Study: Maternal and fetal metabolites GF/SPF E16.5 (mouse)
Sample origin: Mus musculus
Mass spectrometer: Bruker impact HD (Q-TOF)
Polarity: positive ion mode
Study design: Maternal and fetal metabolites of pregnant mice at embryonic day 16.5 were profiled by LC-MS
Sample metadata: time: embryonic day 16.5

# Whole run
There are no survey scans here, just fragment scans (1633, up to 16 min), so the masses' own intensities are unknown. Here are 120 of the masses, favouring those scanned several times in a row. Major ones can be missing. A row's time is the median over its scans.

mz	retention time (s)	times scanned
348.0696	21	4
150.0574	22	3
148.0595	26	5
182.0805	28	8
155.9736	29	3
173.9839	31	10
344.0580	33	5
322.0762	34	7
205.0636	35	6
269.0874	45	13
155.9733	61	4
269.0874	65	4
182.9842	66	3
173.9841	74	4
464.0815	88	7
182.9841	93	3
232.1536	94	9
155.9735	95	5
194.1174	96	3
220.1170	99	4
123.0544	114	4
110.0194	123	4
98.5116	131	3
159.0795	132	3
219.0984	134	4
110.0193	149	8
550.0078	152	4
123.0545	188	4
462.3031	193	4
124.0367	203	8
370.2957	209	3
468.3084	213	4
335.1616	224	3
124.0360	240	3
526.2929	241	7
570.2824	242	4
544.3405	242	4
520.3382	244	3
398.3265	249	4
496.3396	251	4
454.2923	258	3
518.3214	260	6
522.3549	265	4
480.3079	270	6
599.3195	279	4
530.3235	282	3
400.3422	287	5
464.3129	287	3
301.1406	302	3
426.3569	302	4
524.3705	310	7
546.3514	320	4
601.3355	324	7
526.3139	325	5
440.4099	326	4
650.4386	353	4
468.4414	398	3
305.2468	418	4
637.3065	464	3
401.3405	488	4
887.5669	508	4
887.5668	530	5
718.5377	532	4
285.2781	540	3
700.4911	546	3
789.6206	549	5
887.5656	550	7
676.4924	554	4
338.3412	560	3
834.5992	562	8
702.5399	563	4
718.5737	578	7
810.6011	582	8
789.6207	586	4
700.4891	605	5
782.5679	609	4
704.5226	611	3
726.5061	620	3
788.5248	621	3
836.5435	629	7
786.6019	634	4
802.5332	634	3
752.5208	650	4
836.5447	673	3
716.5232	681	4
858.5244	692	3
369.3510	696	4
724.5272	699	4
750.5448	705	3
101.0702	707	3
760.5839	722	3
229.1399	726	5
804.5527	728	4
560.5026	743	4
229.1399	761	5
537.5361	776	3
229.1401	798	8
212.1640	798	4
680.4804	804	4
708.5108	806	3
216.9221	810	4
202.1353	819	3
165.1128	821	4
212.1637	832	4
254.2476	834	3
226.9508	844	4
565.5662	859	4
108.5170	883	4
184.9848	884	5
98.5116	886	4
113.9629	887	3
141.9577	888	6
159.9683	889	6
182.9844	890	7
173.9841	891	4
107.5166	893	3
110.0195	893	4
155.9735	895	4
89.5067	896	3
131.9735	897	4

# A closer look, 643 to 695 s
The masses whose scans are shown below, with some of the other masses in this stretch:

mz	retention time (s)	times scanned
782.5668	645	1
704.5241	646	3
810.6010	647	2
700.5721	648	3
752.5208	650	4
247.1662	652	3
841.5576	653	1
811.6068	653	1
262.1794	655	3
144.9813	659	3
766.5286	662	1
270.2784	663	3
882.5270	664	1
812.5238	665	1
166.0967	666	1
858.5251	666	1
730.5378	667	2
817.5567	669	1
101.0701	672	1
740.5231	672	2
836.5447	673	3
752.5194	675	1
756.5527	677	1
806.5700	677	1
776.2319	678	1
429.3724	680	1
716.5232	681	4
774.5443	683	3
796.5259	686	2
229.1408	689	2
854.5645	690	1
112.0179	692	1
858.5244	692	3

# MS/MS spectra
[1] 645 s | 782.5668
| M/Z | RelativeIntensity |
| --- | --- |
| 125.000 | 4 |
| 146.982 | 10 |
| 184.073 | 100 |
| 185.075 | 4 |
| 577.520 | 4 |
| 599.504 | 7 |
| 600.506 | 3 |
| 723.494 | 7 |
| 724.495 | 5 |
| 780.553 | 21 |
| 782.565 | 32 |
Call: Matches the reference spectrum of PC 34:1: C42H82NO8P, ion [M+Na]+. Class: phosphatidylcholine.
Peak formulas, by exact mass: 146.982 C2H5NaO4P+ | 599.504 C39H67O4+ | 723.494 C39H73NaO8P+ loss of C3H9N | 782.565 C42H82NNaO8P+ (precursor)

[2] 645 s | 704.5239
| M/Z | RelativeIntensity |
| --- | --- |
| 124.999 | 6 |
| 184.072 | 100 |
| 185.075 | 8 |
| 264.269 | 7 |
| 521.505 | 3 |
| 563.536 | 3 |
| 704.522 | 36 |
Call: Fragments are those of a phosphatidylcholine. Mass fits PC 30:1, C38H74NO8P, as [M+H]+.
Peak formulas, by exact mass: 124.999 C2H6O4P+ | 184.072 C5H15NO4P+ | 264.269 C18H34N+ | 704.522 C38H75NO8P+ (precursor)

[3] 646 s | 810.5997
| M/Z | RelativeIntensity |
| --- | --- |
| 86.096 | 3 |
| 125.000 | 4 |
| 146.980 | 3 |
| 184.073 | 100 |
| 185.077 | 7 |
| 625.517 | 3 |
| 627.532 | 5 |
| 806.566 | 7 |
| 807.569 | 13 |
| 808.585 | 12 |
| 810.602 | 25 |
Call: Ion C46H85NO8P+, likely [M+H]+ of C46H84NO8P; structure open. Class: Glycerophospholipids.
Peak formulas, by exact mass: 125.000 C2H6O4P+ | 184.073 C5H15NO4P+ | 627.532 C41H71O4+ | 810.602 C46H85NO8P+ (precursor)

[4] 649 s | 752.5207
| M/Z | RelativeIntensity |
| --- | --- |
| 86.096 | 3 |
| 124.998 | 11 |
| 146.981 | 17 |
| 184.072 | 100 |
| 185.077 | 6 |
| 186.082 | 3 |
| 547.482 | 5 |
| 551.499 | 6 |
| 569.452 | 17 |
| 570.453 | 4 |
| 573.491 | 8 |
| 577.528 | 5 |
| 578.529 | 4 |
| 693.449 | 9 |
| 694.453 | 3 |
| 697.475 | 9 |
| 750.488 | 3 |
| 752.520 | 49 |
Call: Ion formula C40H76NNaO8P+; adduct and structure open. Class: Glycerophospholipids.
Peak formulas, by exact mass: 146.981 C2H5NaO4P+ | 752.520 C40H76NNaO8P+ (precursor)

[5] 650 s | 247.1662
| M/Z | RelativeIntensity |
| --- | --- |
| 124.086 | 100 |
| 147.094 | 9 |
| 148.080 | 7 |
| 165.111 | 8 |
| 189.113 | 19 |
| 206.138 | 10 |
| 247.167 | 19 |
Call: Best ion formula, uncertain: C12H19N6+.
Peak formulas, by exact mass: 124.086 C6H10N3+ | 189.113 C10H13N4+ loss of C2H6N2 | 247.167 C12H19N6+ (precursor)

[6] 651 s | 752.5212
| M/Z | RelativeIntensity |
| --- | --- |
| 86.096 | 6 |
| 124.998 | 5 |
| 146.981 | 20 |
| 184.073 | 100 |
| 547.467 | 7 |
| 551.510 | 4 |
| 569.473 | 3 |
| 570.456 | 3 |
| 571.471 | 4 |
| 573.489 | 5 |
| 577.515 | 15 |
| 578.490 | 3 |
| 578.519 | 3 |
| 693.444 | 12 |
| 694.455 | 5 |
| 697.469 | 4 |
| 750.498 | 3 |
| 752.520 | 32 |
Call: Probably PC 34:5, C42H74NO8P, as [M+H]+.
Peak formulas, by exact mass: 86.096 C5H12N+ | 184.073 C5H15NO4P+ | 547.467 C35H63O4+ | 571.471 C37H63O4+ | 577.515 C37H69O4+ | 693.444 C39H66O8P+ loss of C3H9N | 752.520 C42H75NO8P+ (precursor)

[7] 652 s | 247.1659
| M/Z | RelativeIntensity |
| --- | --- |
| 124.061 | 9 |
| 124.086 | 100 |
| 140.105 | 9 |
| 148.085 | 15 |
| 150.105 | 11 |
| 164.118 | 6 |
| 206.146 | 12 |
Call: Best ion formula, uncertain: C12H19N6+. This scan alone may not settle the call.
Peak formulas, by exact mass: 124.086 C6H10N3+ | 164.118 C9H14N3+ loss of C3H5N3

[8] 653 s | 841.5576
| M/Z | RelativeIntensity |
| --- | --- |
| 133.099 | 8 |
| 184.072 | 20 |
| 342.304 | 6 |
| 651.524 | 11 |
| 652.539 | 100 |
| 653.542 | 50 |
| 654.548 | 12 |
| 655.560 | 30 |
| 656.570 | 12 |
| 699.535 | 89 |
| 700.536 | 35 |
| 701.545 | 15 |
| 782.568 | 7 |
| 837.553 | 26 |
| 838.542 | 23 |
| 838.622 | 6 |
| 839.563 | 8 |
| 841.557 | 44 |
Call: Best ion formula, uncertain: C49H79NO8P+. What was isolated is the M+1 isotope of that ion.

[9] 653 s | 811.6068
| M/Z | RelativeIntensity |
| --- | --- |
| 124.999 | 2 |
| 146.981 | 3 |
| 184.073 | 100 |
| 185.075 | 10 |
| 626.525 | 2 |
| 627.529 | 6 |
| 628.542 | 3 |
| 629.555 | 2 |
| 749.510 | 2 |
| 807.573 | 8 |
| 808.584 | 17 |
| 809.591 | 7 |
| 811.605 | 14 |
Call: Probably PC 38:4, C46H84NO8P, as [M+H]+. What was isolated is the M+1 isotope of that ion.

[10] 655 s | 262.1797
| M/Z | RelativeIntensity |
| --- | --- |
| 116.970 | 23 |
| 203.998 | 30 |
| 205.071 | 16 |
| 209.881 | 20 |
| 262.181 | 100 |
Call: Best ion formula, uncertain: C16H24NO2+.

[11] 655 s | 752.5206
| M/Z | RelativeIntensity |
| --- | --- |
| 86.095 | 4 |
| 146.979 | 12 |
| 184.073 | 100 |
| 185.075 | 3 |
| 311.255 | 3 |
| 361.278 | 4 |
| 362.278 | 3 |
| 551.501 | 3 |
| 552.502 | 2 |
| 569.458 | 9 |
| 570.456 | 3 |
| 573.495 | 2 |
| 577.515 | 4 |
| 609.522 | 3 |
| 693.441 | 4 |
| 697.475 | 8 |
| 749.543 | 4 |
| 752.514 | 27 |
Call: Best ion formula, uncertain: C42H75NO8P+.
Peak formulas, by exact mass: 86.095 C5H12N+ | 184.073 C5H15NO4P+ | 577.515 C37H69O4+ | 697.475 C39H70O8P+ loss of C3H5N | 752.514 C42H75NO8P+ (precursor)

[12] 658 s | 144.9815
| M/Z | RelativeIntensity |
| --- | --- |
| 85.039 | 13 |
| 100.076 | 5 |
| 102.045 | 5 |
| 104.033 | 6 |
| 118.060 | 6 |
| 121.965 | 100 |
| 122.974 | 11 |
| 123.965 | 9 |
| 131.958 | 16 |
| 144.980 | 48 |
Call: Likely inorganic or metal-containing ion.

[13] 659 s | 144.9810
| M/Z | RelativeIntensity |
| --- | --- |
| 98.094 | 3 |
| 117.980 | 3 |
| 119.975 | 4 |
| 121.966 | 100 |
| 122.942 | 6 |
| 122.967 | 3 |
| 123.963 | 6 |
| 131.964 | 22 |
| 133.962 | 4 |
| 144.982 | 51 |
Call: Likely inorganic or metal-containing ion.

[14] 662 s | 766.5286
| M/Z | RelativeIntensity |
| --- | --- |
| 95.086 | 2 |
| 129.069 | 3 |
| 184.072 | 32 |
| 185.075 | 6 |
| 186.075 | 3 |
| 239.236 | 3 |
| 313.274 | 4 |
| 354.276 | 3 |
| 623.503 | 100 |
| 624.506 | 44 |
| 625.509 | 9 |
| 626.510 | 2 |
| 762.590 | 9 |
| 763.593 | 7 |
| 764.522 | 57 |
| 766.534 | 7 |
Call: Best ion formula, uncertain: C43H75NO8P+. What was isolated is the M+2 isotope of that ion.

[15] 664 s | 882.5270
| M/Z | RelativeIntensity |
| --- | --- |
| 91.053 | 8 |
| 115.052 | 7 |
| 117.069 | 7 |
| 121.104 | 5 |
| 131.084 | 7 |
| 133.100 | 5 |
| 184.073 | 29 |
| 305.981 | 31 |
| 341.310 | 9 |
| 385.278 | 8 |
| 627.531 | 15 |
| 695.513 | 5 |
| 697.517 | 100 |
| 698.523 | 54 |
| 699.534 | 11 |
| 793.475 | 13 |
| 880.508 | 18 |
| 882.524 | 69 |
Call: Level 3: PS 44:11 | C50H76NO10P | [M+H]+.
Peak formulas, by exact mass: 117.069 C9H9+ | 131.084 C10H11+ | 133.100 C10H13+ | 627.531 C41H71O4+ | 695.513 C44H72O4P+ | 698.523 C43H73NO4P+ | 793.475 C47H70O8P+ loss of C3H7NO2 | 882.524 C50H77NO10P+ (precursor)

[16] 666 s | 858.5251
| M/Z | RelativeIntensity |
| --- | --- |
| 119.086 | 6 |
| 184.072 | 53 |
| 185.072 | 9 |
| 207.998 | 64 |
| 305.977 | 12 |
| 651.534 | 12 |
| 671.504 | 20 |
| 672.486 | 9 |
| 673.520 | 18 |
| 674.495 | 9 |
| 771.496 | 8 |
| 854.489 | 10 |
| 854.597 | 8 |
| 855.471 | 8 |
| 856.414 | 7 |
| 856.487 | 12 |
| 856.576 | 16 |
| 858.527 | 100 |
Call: Best ion formula, uncertain: C46H78NNaO10P+. Class: Glycerophospholipids.
Peak formulas, by exact mass: 119.086 C9H11+ | 207.998 C3H8NNaO6P+ | 858.527 C46H78NNaO10P+ (precursor)

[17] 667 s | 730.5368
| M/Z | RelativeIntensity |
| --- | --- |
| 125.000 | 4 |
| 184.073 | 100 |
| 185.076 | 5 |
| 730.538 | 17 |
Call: Ion C40H77NO8P+, likely [M+H]+ of C40H76NO8P; structure open. Class: Glycerophospholipids.
Peak formulas, by exact mass: 184.073 C5H15NO4P+ | 730.538 C40H77NO8P+ (precursor)

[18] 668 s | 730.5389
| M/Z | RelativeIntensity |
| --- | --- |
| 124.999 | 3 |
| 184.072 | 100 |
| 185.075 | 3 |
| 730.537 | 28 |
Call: Fragments are those of a phosphatidylcholine. Mass fits PC 32:2, C40H76NO8P, as [M+H]+.
Peak formulas, by exact mass: 184.072 C5H15NO4P+ | 730.537 C40H77NO8P+ (precursor)

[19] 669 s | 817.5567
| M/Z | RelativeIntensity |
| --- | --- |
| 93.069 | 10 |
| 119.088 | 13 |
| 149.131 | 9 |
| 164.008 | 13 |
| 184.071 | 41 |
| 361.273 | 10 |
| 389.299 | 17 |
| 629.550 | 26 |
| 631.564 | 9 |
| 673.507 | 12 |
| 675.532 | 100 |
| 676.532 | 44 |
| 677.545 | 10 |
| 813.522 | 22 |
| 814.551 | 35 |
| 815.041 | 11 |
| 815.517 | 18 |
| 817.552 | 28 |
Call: Best ion formula, uncertain: C47H79NO8P+. What was isolated is the M+1 isotope of that ion.

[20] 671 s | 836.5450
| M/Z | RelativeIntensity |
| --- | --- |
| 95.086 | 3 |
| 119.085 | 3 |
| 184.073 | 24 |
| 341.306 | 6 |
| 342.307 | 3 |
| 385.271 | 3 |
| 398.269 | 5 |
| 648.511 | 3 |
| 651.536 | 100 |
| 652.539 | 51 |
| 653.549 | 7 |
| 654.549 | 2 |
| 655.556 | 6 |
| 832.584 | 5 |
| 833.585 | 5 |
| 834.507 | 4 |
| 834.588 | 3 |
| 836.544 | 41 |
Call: phosphatidylserine; PS 40:6; C46H78NO10P; [M+H]+.
Peak formulas, by exact mass: 398.269 C25H36NO3+ | 652.539 C39H75NO4P+ | 653.549 C43H73O4+ | 836.544 C46H79NO10P+ (precursor)

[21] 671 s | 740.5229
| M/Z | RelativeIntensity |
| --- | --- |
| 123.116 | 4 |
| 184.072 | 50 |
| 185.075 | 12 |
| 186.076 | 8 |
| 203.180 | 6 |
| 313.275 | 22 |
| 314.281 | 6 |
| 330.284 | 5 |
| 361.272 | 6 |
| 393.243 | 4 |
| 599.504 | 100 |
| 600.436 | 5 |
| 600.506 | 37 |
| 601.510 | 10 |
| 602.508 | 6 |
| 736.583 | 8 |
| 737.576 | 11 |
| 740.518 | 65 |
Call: Ion formula C41H75NO8P+; adduct and structure open. Class: Glycerophospholipids.
Peak formulas, by exact mass: 123.116 C9H15+ | 184.072 C5H15NO4P+ | 203.180 C15H23+ | 313.275 C22H35N+• | 361.272 C23H37O3+ | 599.504 C39H67O4+ | 600.436 C33H63NO6P+ | 740.518 C41H75NO8P+ (precursor)

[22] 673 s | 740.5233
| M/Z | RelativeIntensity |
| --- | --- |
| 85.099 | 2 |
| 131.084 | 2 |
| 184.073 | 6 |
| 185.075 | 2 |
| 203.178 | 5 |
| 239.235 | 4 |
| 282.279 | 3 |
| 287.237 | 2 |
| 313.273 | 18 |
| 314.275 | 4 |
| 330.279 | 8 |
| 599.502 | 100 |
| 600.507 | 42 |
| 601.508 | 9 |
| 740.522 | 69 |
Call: Ion formula C41H75NO8P+; adduct and structure open. Class: Glycerophospholipids.
Peak formulas, by exact mass: 184.073 C5H15NO4P+ | 203.178 C15H23+ | 313.273 C19H37O3+ | 330.279 C22H36NO+ | 599.502 C39H67O4+ | 740.522 C41H75NO8P+ (precursor)

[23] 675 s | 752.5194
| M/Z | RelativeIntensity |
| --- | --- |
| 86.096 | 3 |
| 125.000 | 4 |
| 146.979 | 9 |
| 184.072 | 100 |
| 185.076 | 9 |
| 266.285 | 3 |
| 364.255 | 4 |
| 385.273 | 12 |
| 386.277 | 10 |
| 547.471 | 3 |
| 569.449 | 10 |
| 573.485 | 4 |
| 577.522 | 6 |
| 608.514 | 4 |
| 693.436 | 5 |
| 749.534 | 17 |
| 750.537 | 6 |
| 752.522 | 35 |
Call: Ion C42H75NO8P+, likely [M+H]+ of C42H74NO8P; structure open. Class: Glycerophospholipids.
Peak formulas, by exact mass: 184.072 C5H15NO4P+ | 385.273 C25H37O3+ | 569.449 C30H66O7P+ | 752.522 C42H75NO8P+ (precursor)

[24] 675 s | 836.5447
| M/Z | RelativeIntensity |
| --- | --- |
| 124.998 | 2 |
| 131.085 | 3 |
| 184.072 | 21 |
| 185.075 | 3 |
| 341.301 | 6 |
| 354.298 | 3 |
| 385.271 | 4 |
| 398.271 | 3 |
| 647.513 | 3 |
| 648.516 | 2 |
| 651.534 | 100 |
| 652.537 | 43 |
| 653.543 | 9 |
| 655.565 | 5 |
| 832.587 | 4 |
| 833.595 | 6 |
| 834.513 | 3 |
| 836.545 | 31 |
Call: Level 3: PS 40:6 | C46H78NO10P | [M+H]+.
Peak formulas, by exact mass: 651.534 C43H71O4+ | 655.565 C43H75O4+ | 836.545 C46H79NO10P+ (precursor)

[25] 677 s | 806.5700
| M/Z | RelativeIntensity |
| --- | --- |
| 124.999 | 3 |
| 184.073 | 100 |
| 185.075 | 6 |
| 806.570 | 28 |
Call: Probably PC 38:6, C46H80NO8P, as [M+H]+.
Peak formulas, by exact mass: 184.073 C5H15NO4P+ | 806.570 C46H81NO8P+ (precursor)

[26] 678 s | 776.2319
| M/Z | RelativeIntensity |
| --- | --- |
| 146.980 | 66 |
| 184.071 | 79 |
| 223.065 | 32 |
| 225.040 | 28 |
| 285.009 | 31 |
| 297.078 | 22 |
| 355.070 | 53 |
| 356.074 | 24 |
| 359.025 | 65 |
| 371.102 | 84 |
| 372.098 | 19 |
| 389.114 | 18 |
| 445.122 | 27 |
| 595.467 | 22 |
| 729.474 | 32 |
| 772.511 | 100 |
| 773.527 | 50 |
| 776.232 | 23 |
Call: Likely siloxane background ion. This scan alone may not settle the call.

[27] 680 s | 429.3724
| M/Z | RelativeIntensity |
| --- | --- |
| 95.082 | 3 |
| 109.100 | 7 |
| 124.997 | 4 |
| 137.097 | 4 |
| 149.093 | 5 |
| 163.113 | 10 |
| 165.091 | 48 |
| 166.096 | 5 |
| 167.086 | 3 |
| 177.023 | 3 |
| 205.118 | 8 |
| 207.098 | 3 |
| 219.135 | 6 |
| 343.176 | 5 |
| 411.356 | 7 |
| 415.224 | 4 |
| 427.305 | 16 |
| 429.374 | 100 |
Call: By mass alone: 165.091 C10H13O2+.

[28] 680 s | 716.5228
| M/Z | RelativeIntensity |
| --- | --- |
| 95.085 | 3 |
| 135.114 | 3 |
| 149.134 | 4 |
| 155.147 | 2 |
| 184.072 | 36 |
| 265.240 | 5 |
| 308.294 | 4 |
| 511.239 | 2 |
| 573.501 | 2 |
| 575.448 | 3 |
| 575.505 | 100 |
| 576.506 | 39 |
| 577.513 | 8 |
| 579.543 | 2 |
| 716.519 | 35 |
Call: Ion formula C39H75NO8P+; adduct and structure open.

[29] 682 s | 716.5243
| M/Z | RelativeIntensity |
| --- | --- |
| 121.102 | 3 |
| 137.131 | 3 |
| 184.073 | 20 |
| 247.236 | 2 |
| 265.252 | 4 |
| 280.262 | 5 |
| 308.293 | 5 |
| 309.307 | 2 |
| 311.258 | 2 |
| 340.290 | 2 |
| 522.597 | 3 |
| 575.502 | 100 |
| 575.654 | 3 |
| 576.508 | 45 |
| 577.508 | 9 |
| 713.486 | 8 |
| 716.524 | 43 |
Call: Ion formula C39H75NO8P+; adduct and structure open. Class: Glycerophospholipids.
Peak formulas, by exact mass: 184.073 C5H15NO4P+ | 265.252 C18H33O+ | 280.262 C18H34NO+ | 308.293 C20H38NO+ | 575.502 C37H67O4+ | 716.524 C39H75NO8P+ (precursor)

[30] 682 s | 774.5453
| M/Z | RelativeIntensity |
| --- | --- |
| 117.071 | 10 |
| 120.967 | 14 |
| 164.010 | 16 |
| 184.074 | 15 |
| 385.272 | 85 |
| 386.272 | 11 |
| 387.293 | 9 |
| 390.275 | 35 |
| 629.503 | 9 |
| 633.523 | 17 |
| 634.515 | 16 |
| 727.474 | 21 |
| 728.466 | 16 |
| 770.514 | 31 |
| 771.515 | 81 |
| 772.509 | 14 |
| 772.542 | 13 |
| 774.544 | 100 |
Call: Best ion formula, uncertain: C45H77NO7P+. This scan alone may not settle the call.

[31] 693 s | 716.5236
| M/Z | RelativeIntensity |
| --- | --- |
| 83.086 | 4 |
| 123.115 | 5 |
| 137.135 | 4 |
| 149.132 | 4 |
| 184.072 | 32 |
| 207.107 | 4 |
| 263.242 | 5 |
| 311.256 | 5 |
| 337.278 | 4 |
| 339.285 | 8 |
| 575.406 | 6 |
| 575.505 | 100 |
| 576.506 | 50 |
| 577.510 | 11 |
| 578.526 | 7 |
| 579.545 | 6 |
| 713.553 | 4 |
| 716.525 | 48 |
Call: Best ion formula, uncertain: C39H75NO8P+. This scan alone may not settle the call.

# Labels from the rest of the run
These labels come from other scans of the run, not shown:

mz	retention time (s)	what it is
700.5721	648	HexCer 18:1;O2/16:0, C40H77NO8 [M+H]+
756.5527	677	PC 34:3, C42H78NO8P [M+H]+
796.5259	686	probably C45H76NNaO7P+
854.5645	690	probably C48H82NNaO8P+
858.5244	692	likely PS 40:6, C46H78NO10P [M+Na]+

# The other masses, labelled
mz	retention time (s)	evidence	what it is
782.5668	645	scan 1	putatively PC 34:1, C42H82NO8P [M+Na]+
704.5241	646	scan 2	PC 30:1, C38H74NO8P [M+H]+
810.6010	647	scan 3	probably C46H84NO8P [M+H]+
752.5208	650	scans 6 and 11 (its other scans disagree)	likely PC 34:5, C42H74NO8P [M+H]+
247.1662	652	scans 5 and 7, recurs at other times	tentatively C12H19N6+ (perhaps background, or a peak's tail)
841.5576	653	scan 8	perhaps an isotope peak of C49H79NO8P+
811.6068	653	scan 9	perhaps an isotope peak of C46H85NO8P+
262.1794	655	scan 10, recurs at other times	tentatively C16H24NO2+ (perhaps background, or a peak's tail)
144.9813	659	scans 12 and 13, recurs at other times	probably an inorganic or metal-containing ion (perhaps background, or a peak's tail)
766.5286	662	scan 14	perhaps an isotope peak of C43H75NO8P+
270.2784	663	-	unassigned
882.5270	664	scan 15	PS 44:11, C50H76NO10P [M+H]+
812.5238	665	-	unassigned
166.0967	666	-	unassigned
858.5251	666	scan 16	tentatively C46H78NNaO10P+
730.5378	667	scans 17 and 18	PC 32:2, C40H76NO8P [M+H]+
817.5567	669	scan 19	perhaps an isotope peak of C47H79NO8P+
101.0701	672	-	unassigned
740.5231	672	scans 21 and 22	C41H75NO8P+
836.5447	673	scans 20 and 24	PS 40:6, C46H78NO10P [M+H]+
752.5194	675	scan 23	probably C42H74NO8P [M+H]+
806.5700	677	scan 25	likely PC 38:6, C46H80NO8P [M+H]+
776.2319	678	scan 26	probably a siloxane background ion
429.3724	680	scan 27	unassigned
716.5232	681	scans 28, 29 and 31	probably C39H75NO8P+
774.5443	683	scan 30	tentatively C45H77NO7P+
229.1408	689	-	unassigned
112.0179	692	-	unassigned